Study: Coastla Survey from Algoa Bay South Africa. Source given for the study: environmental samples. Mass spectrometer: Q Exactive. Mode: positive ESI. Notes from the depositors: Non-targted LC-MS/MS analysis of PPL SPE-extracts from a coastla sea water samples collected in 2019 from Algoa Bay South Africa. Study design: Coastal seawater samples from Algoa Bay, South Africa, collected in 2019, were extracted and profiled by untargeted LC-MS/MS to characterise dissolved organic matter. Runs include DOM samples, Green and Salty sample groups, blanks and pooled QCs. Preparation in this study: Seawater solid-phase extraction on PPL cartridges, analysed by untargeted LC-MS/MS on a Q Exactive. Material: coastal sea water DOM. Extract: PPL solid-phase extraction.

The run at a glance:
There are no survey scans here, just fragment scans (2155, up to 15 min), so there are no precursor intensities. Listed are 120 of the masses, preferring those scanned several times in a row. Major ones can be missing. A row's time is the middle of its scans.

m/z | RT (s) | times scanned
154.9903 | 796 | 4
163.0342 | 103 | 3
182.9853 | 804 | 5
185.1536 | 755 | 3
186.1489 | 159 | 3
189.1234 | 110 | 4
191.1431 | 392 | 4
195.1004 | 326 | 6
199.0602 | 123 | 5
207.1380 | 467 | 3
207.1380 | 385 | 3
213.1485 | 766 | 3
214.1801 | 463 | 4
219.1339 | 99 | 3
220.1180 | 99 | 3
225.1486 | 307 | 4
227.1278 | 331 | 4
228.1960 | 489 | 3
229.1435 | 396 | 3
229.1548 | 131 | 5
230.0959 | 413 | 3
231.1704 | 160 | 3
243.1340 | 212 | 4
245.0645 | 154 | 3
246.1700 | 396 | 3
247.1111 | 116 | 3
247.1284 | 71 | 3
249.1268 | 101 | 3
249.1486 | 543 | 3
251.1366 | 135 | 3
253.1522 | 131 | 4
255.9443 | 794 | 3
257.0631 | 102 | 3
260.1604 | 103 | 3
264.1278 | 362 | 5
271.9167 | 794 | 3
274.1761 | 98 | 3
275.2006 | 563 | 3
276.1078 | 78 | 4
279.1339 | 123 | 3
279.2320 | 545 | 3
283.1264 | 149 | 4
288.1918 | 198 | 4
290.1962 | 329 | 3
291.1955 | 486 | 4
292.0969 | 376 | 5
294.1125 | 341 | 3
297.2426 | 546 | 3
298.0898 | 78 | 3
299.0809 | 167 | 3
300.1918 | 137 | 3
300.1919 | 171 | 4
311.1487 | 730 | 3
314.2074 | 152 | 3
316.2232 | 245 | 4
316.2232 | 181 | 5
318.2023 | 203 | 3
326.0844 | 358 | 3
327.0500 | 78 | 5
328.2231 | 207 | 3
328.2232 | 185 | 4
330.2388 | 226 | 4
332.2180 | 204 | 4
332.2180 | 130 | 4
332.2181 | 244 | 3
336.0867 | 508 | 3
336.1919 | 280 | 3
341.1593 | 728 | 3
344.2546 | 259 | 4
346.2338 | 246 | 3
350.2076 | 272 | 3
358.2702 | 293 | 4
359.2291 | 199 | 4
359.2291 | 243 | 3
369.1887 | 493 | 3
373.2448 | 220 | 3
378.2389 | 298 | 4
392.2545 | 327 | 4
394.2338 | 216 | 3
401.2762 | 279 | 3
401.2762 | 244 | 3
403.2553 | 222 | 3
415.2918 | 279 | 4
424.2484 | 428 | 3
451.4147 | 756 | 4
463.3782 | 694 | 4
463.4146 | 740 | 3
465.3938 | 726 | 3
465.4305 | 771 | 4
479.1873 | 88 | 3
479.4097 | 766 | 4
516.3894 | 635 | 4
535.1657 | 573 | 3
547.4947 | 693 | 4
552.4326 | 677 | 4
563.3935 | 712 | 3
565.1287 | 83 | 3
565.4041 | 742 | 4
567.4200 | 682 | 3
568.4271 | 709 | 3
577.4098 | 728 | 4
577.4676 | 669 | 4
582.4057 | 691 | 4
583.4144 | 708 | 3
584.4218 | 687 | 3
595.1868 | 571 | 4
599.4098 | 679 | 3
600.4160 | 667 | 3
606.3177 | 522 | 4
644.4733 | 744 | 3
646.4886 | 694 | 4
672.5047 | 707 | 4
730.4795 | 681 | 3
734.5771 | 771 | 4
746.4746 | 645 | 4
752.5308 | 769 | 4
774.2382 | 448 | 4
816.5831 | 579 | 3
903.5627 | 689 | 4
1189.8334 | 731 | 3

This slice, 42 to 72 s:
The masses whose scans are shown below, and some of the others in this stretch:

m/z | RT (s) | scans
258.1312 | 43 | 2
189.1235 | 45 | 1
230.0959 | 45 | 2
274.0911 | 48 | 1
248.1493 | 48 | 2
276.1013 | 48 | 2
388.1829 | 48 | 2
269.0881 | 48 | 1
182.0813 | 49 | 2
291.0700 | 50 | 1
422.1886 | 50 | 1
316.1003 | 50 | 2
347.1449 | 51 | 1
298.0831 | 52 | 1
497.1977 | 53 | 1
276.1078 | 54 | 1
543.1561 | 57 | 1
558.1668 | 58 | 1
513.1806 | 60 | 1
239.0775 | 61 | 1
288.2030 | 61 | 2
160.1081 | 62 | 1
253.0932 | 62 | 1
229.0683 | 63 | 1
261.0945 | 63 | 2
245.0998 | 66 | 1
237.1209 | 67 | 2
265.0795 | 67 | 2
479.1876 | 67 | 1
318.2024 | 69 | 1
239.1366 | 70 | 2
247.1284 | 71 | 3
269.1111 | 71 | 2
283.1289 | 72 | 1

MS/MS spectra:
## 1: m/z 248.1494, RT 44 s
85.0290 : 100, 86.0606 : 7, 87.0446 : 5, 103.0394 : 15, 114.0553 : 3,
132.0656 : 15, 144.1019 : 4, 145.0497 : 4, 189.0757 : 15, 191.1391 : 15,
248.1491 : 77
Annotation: acylcarnitine; CAR 4:0;O; C11H21NO5; [M+H]+.
Peak assignments:
- 248.1491 precursor
- 189.0757 C8H13O5+
- 145.0497 C6H9O4+
- 144.1019 C7H14NO2+
- 132.0656 C5H10NO3+
- 103.0394 C4H7O3+
- 87.0446 C4H7O2+
- 86.0606 C4H8NO+
- 85.0290 C4H5O2+

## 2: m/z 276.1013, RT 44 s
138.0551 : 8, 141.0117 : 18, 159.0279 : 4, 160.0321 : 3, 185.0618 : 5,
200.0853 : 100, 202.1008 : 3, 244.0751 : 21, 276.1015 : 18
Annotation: Precursor loses CH4O to 244.0751. Formula candidates: C10H18N3O4S+ 0.87. Top candidate: [M+H]+ of C10H17N3O4S. Under C10H18N3O4S+: fragment formulas: 244.0751 C9H14N3O3S+, 200.0853 C8H14N3OS+, 141.0117 C5H5N2OS+, 138.0551 C7H8NO2+. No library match.

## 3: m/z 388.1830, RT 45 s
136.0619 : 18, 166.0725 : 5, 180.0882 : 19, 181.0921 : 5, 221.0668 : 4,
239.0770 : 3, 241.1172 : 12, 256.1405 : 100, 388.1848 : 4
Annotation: C15H26N5O7+; most likely C15H25N5O7 as [M+H]+. No structure assigned. Confidence 0.79.
Peak assignments:
- 388.1848 precursor
- 256.1405 C10H18N5O3+
- 241.1172 C9H15N5O3+•
- 180.0882 C7H10N5O+
- 166.0725 C6H8N5O+
- 136.0619 C5H6N5+

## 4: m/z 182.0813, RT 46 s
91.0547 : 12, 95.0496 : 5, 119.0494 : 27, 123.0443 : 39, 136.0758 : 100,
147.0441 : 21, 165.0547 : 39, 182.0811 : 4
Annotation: C9H11NO3, seen as [M+H]+. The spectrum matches Tyrosine, c1(CC(N)C(=O)O)ccc(O)cc1 (MSI level 2).
Peak assignments:
- 182.0811 precursor
- 165.0547 C9H9O3+
- 147.0441 C9H7O2+
- 136.0758 C8H10NO+
- 123.0443 C7H7O2+
- 119.0494 C8H7O+
- 95.0496 C6H7O+
- 91.0547 C7H7+

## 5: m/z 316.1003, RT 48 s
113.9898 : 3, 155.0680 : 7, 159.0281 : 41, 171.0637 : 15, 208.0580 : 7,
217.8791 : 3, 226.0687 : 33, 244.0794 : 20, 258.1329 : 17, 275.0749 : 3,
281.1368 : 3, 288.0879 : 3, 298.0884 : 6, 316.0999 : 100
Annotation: Ion formula C11H19NNaO8+; adduct and structure open. Confidence 0.96. Likely class: Organooxygen compounds.
Peak assignments:
- 316.0999 precursor
- 275.0749 C9H16NaO8+
- 244.0794 C8H15NNaO6+
- 226.0687 C8H13NNaO5+
- 208.0580 C8H11NNaO4+
- 171.0637 C6H12NaO4+
- 155.0680 C6H12NaO3+

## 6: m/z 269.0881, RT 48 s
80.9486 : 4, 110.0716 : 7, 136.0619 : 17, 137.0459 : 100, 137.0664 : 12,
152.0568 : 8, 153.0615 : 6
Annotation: Likely Inosine, O=c1nc[nH]c2c1ncn2C1OC(CO)C(O)C1O (C10H12N4O5, [M+H]+). Confidence 0.88. Likely class: Purine nucleosides.
Possible structures for C10H12N4O5 [M+H]+ (probability):
- Inosine, O=c1nc[nH]c2c1ncn2C1OC(CO)C(O)C1O (0.88)
- something else (0.12)
Peak assignments:
- 137.0459 C5H5N4O+
- 110.0716 C5H8N3+

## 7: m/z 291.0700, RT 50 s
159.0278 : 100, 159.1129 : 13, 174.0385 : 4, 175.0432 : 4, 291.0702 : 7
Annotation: Appears at about the same time as scan 6, and the two masses fit one molecule, C10H12N4O5, as [M+H]+ there and [M+Na]+ here. Likely Inosine, O=c1nc[nH]c2c1ncn2C1OC(CO)C(O)C1O (C10H12N4O5, [M+Na]+). Confidence 0.85. Likely class: Purine nucleosides. This ion alone may not settle the call.
Peak assignments:
- 291.0702 precursor
- 159.0278 C5H4N4NaO+

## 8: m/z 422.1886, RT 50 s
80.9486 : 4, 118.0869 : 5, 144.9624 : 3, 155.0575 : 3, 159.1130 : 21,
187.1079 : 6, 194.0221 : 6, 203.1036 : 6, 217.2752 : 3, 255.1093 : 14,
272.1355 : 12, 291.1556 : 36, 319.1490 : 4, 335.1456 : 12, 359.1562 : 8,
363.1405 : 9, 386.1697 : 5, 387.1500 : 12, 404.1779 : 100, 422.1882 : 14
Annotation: Precursor loses H2O to 404.1779. Fragments with one fitting formula: 159.1130 C7H15N2O2+. Formula candidates: C15H28N5O9+ 0.43. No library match.

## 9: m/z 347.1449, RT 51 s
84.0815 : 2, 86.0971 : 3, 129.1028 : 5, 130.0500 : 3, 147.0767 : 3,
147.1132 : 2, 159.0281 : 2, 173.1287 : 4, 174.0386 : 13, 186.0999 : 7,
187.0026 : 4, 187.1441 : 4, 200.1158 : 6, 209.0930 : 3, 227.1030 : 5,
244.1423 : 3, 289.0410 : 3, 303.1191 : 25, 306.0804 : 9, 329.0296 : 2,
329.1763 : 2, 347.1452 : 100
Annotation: [M+H]+ of C14H22N2O8; best candidate, uncertain: Porphyra-334, COC1=C(NC(C(=O)O)C(C)O)CC(O)(CO)CC1=NCC(=O)O. Confidence 0.67. Likely class: Carboxylic acids and derivatives.
Possible structures for C14H22N2O8 [M+H]+ (probability):
- Porphyra-334, COC1=C(NC(C(=O)O)C(C)O)CC(O)(CO)CC1=NCC(=O)O (0.67)
- something else (0.33)
Peak assignments:
- 347.1452 precursor
- 303.1191 C12H19N2O7+
- 227.1030 C10H15N2O4+
- 209.0930 C10H13N2O3+
- 187.1441 C9H19N2O2+
- 173.1287 C8H17N2O2+
- 147.1132 C6H15N2O2+
- 147.0767 C5H11N2O3+
- 130.0500 C5H8NO3+
- 129.1028 C6H13N2O+
- 86.0971 C5H12N+
- 84.0815 C5H10N+

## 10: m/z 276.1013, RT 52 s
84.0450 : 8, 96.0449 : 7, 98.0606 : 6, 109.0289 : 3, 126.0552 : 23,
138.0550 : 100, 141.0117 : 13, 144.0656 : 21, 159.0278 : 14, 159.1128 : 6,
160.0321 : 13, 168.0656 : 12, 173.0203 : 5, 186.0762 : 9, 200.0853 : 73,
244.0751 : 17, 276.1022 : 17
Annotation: Precursor loses CH4O to 244.0751. Formula candidates: C10H18N3O4S+ 0.74. Top candidate: [M+H]+ of C10H17N3O4S. Under C10H18N3O4S+: assigned ions: 244.0751 C9H14N3O3S+, 200.0853 C8H14N3OS+, 186.0762 C8H12NO4+, 168.0656 C8H10NO3+, 159.1128 C7H15N2O2+, 144.0656 C6H10NO3+, 141.0117 C5H5N2OS+, 138.0550 C7H8NO2+, 126.0552 C6H8NO2+, 98.0606 C5H8NO+, 96.0449 C5H6NO+, 84.0450 C4H6NO+. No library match.

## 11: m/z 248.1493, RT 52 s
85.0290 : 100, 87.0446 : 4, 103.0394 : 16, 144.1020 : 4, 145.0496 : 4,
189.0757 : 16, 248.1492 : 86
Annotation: CAR 4:0;O, C11H21NO5, [M+H]+; acylcarnitine by its class-specific fragments.
Peak assignments:
- 248.1492 precursor
- 189.0757 C8H13O5+
- 145.0496 C6H9O4+
- 144.1020 C7H14NO2+
- 103.0394 C4H7O3+
- 87.0446 C4H7O2+
- 85.0290 C4H5O2+

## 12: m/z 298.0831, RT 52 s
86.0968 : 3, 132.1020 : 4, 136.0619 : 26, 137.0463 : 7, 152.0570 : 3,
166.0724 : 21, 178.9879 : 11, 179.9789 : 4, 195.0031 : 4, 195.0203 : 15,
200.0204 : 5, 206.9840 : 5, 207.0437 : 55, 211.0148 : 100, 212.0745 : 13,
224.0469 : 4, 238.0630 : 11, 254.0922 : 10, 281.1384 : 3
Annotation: Ion formula C10H17N3NaO4S+; adduct and structure open. This ion alone may not settle the call. Confidence 0.96.
Peak assignments:
- 238.0630 C8H13N3NaO2S+
- 224.0469 C7H11N3NaO2S+
- 212.0745 C10H14NO2S+
- 211.0148 C6H8N2NaO3S+
- 207.0437 C6H11N2O4S+
- 195.0203 C6H8N2NaO2S+
- 132.1020 C6H14NO2+

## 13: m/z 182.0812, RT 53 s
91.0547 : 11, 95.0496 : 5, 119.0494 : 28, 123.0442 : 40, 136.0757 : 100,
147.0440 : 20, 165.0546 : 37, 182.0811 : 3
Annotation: Tyrosine, C9H11NO3, [M+H]+, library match (level 2). SMILES NC(Cc1ccc(O)cc1)C(=O)O.
Peak assignments:
- 182.0811 precursor
- 165.0546 C9H9O3+
- 147.0440 C9H7O2+
- 136.0757 C8H10NO+
- 123.0442 C7H7O2+
- 119.0494 C8H7O+
- 95.0496 C6H7O+
- 91.0547 C7H7+

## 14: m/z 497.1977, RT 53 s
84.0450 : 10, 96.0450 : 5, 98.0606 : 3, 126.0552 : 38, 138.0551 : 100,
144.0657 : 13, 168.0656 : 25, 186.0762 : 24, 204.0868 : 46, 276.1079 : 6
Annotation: [M+H]+, C19H32N2O13, CC(=O)NC1C(OC2C(CO)OC(O)C(NC(C)=O)C2OC(C)C(=O)O)OC(CO)C(O)C1O, (NAG)(NAM)-None [level 2]. Belongs to Organic oxygen compounds > Organooxygen compounds.
Peak assignments:
- 276.1079 C11H18NO7+
- 204.0868 C8H14NO5+ HexNAc oxonium
- 186.0762 C8H12NO4+
- 168.0656 C8H10NO3+
- 144.0657 C6H10NO3+
- 138.0551 C7H8NO2+
- 126.0552 C6H8NO2+
- 98.0606 C5H8NO+
- 84.0450 C4H6NO+

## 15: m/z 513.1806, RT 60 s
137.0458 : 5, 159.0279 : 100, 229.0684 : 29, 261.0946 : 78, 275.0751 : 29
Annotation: Fragments with one fitting formula: 137.0458 C5H5N4O+. Formula candidates: C25H29N4O6S+ 0.21. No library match.

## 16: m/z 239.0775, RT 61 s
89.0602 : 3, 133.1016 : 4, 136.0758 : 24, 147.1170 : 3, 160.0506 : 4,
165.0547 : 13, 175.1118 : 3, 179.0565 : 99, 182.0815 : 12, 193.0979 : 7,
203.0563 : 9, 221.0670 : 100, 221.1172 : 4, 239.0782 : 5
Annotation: C9H11N4O4+; most likely C9H10N4O4 as [M+H]+. No structure assigned. Confidence 0.94.
Possible structures for C9H10N4O4 [M+H]+ (probability):
- 6-[(1S,2R)-1,2-dihydroxypropyl]-1H-pteridine-2,4-dione, CC(O)C(O)c1cnc2[nH]c(=O)[nH]c(=O)c2n1 (0.07)
- O=c1[nH]c(C2OCC(O)C2O)nc2nc[nH]c12 (0.04)
- something else (0.89)
Peak assignments:
- 239.0782 precursor
- 221.0670 C9H9N4O3+
- 203.0563 C9H7N4O2+
- 179.0565 C7H7N4O2+
- 160.0506 C8H6N3O+
- 136.0758 C8H10NO+

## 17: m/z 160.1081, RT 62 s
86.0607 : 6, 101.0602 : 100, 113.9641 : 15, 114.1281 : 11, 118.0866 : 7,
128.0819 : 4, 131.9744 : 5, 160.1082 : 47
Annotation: C6H14N3O2+; most likely C6H13N3O2 as [M+H]+. No structure assigned. Confidence 0.99.
Possible structures for C6H13N3O2 [M+H]+ (probability):
- Guanidinobutyric acid methyl ester, COC(=O)CCCNC(=N)N (0.37)
- delta-guanidinovaleric acid, N=C(N)NCCCCC(=O)O (0.07)
- something else (0.56)
Peak assignments:
- 160.1082 precursor
- 128.0819 C5H10N3O+
- 118.0866 C5H12NO2+
- 101.0602 C5H9O2+
- 86.0607 C4H8NO+

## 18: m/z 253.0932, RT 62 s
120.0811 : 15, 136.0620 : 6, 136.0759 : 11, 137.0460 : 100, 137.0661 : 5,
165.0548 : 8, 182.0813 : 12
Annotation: Likely Deoxyinosine, O=c1[nH]cnc2c1ncn2C1CC(O)C(CO)O1 (C10H12N4O4, [M+H]+). Confidence 0.74.
Possible structures for C10H12N4O4 [M+H]+ (probability):
- Deoxyinosine, O=c1[nH]cnc2c1ncn2C1CC(O)C(CO)O1 (0.74)
- something else (0.26)
Peak assignments:
- 182.0813 C9H12NO3+
- 137.0460 C5H5N4O+
- 136.0759 C8H10NO+
- 120.0811 C8H10N+

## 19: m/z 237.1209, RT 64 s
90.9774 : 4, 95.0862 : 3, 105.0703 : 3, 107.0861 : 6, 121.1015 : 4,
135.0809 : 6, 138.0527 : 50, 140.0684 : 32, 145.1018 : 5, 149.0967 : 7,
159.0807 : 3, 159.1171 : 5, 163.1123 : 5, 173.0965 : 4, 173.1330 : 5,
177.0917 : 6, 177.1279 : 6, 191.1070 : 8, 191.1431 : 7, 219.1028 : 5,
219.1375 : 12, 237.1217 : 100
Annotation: C10H18N2NaO3+; most likely C10H18N2O3 as [M+Na]+. No structure assigned. Confidence 0.99. Likely class: Carboxylic acids and derivatives.
Peak assignments:
- 237.1217 precursor
- 149.0967 C10H13O+
- 140.0684 C5H11NNaO2+
- 138.0527 C5H9NNaO2+
- 135.0809 C9H11O+
- 121.1015 C9H13+
- 107.0861 C8H11+
- 105.0703 C8H9+
- 95.0862 C7H11+

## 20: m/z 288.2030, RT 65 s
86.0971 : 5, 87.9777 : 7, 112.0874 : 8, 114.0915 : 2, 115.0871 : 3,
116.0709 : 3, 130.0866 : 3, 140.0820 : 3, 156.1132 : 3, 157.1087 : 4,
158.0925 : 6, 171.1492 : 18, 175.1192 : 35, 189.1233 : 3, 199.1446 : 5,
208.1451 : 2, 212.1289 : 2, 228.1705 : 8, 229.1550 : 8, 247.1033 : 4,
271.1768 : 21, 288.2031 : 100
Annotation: C12H26N5O3+; most likely C12H25N5O3 as [M+H]+. No structure assigned. Confidence 0.94. Likely class: Carboxylic acids and derivatives.
Possible structures for C12H25N5O3 [M+H]+ (probability):
- LR dipeptide, CC(C)CC(N)C(=O)NC(CCCN=C(N)N)C(=O)O (0.24)
- isoleucylarginine, CCC(C)C(N)C(=O)NC(CCCN=C(N)N)C(=O)O (0.13)
- something else (0.63)
Peak assignments:
- 288.2031 precursor
- 271.1768 C12H23N4O3+
- 229.1550 C11H21N2O3+
- 228.1705 C11H22N3O2+
- 208.1451 C11H18N3O+
- 199.1446 C10H19N2O2+
- 189.1233 C8H17N2O3+
- 175.1192 C6H15N4O2+
- 171.1492 C9H19N2O+
- 158.0925 C6H12N3O2+
- 157.1087 C6H13N4O+
- 156.1132 C7H14N3O+
- 140.0820 C6H10N3O+
- 130.0866 C6H12NO2+
- 116.0709 C5H10NO2+
- 115.0871 C5H11N2O+
- 112.0874 C5H10N3+
- 86.0971 C5H12N+

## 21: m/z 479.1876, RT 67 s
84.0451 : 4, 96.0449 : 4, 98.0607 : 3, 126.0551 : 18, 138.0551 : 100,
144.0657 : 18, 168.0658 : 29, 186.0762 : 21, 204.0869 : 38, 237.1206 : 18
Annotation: [M+H-H2O]+ of C19H32N2O13; probably (NAG)(NAM)-None, CC(=O)NC1C(OC2C(CO)OC(O)C(NC(C)=O)C2OC(C)C(=O)O)OC(CO)C(O)C1O or a near isomer. Confidence 0.82. Likely class: Organooxygen compounds.
Possible structures (probability):
- (NAG)(NAM)-None, CC(=O)NC1C(OC2C(CO)OC(O)C(NC(C)=O)C2OC(C)C(=O)O)OC(CO)C(O)C1O as [M+H-H2O]+ (0.48)
- (NAG)(anNAM)-None, CC(=O)NC1C(OC2C3COC(O3)C(NC(C)=O)C2OC(C)C(=O)O)OC(CO)C(O)C1O as [M+H]+ (0.07)
- beta-MurNAc-(1->4)-GlcpNAc, CC(=O)NC1C(O)OC(CO)C(OC2OC(CO)C(O)C(OC(C)C(=O)O)C2NC(C)=O)C1O as [M+H-H2O]+ (0.07)
- CC(=O)NC1C(OC(=O)C(C)OC2C(O)C(CO)OC(O)C2NC(C)=O)OC(CO)C(O)C1O as [M+H-H2O]+ (0.03)
- something else (0.35)
Peak assignments:
- 204.0869 C8H14NO5+
- 186.0762 C8H12NO4+
- 168.0658 C8H10NO3+
- 144.0657 C6H10NO3+
- 138.0551 C7H8NO2+
- 126.0551 C6H8NO2+
- 96.0449 C5H6NO+
- 84.0451 C4H6NO+

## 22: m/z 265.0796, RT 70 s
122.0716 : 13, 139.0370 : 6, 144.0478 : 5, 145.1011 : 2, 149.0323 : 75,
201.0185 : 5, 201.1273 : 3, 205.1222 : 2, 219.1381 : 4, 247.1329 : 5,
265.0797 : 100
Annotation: [M+Na]+ of C10H14N2O5; a weak lead is Thymidine, Cc1cn(C2CC(O)C(CO)O2)c(=O)[nH]c1=O or something close to it. Confidence 0.62. Likely class: Pyrimidine nucleosides.
Possible structures for C10H14N2O5 [M+Na]+ (probability):
- Thymidine, Cc1cn(C2CC(O)C(CO)O2)c(=O)[nH]c1=O (0.47)
- something else (0.53)
Peak assignments:
- 265.0797 precursor
- 149.0323 C5H6N2NaO2+
- 139.0370 C5H8NaO3+

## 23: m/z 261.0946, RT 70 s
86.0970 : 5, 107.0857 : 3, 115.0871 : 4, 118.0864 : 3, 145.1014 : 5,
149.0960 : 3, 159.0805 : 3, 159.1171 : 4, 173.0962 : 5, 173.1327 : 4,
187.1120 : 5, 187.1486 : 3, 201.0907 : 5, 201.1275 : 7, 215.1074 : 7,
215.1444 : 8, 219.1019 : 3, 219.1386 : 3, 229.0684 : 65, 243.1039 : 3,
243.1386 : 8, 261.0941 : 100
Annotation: Tentative composition C9H18NaO7+. A better scan would help confirm this. Confidence 0.87.
Peak assignments:
- 261.0941 precursor
- 229.0684 C8H14NaO6+
- 107.0857 C8H11+

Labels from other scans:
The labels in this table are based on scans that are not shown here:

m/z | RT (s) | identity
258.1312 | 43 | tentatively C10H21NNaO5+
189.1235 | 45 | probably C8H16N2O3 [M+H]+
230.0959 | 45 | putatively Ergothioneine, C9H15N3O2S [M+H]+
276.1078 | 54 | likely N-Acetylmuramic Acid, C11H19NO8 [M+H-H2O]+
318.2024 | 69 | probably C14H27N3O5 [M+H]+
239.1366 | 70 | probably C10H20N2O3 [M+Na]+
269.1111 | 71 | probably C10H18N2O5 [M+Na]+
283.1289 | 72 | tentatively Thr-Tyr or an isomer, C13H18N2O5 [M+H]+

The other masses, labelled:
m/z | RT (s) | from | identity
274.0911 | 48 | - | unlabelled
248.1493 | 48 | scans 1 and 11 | CAR 4:0;O, C11H21NO5 [M+H]+
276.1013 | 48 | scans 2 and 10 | unlabelled
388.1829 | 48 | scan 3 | probably C15H25N5O7 [M+H]+
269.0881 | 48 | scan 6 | likely Inosine, C10H12N4O5 [M+H]+
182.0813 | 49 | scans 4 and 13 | putatively Tyrosine, C9H11NO3 [M+H]+
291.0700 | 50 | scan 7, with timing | probably [M+Na]+ of the molecule that gives 269.0881 (likely Inosine)
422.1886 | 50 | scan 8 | unlabelled
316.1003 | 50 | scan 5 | C11H19NNaO8+
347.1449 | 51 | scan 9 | tentatively Porphyra-334, C14H22N2O8 [M+H]+
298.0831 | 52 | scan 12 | probably C10H17N3NaO4S+
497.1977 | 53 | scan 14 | putatively (NAG)(NAM)-None, C19H32N2O13 [M+H]+
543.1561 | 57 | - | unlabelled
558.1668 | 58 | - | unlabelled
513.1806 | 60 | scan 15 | unlabelled
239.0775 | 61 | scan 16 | probably C9H10N4O4 [M+H]+
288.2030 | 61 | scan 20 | probably C12H25N5O3 [M+H]+
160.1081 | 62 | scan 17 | probably C6H13N3O2 [M+H]+
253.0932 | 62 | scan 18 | likely Deoxyinosine, C10H12N4O4 [M+H]+
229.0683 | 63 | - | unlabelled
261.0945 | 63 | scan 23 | tentatively C9H18NaO7+
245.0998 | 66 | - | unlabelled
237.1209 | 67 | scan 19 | probably C10H18N2O3 [M+Na]+
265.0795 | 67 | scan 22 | tentatively Thymidine or an isomer, C10H14N2O5 [M+Na]+
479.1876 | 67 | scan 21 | likely (NAG)(NAM)-None or an isomer, C19H32N2O13 [M+H-H2O]+
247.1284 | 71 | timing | probably [M+H]+ of the molecule that gives 269.1111 (C10H18N2O5)

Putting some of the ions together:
- At 48 s, 2 masses probably come from one molecule, likely Inosine (C10H12N4O5): 269.0881 [M+H]+ and 291.0700 [M+Na]+.
- At 71 s, 2 masses probably come from one molecule, C10H18N2O5: 269.1111 [M+Na]+ and 247.1284 [M+H]+.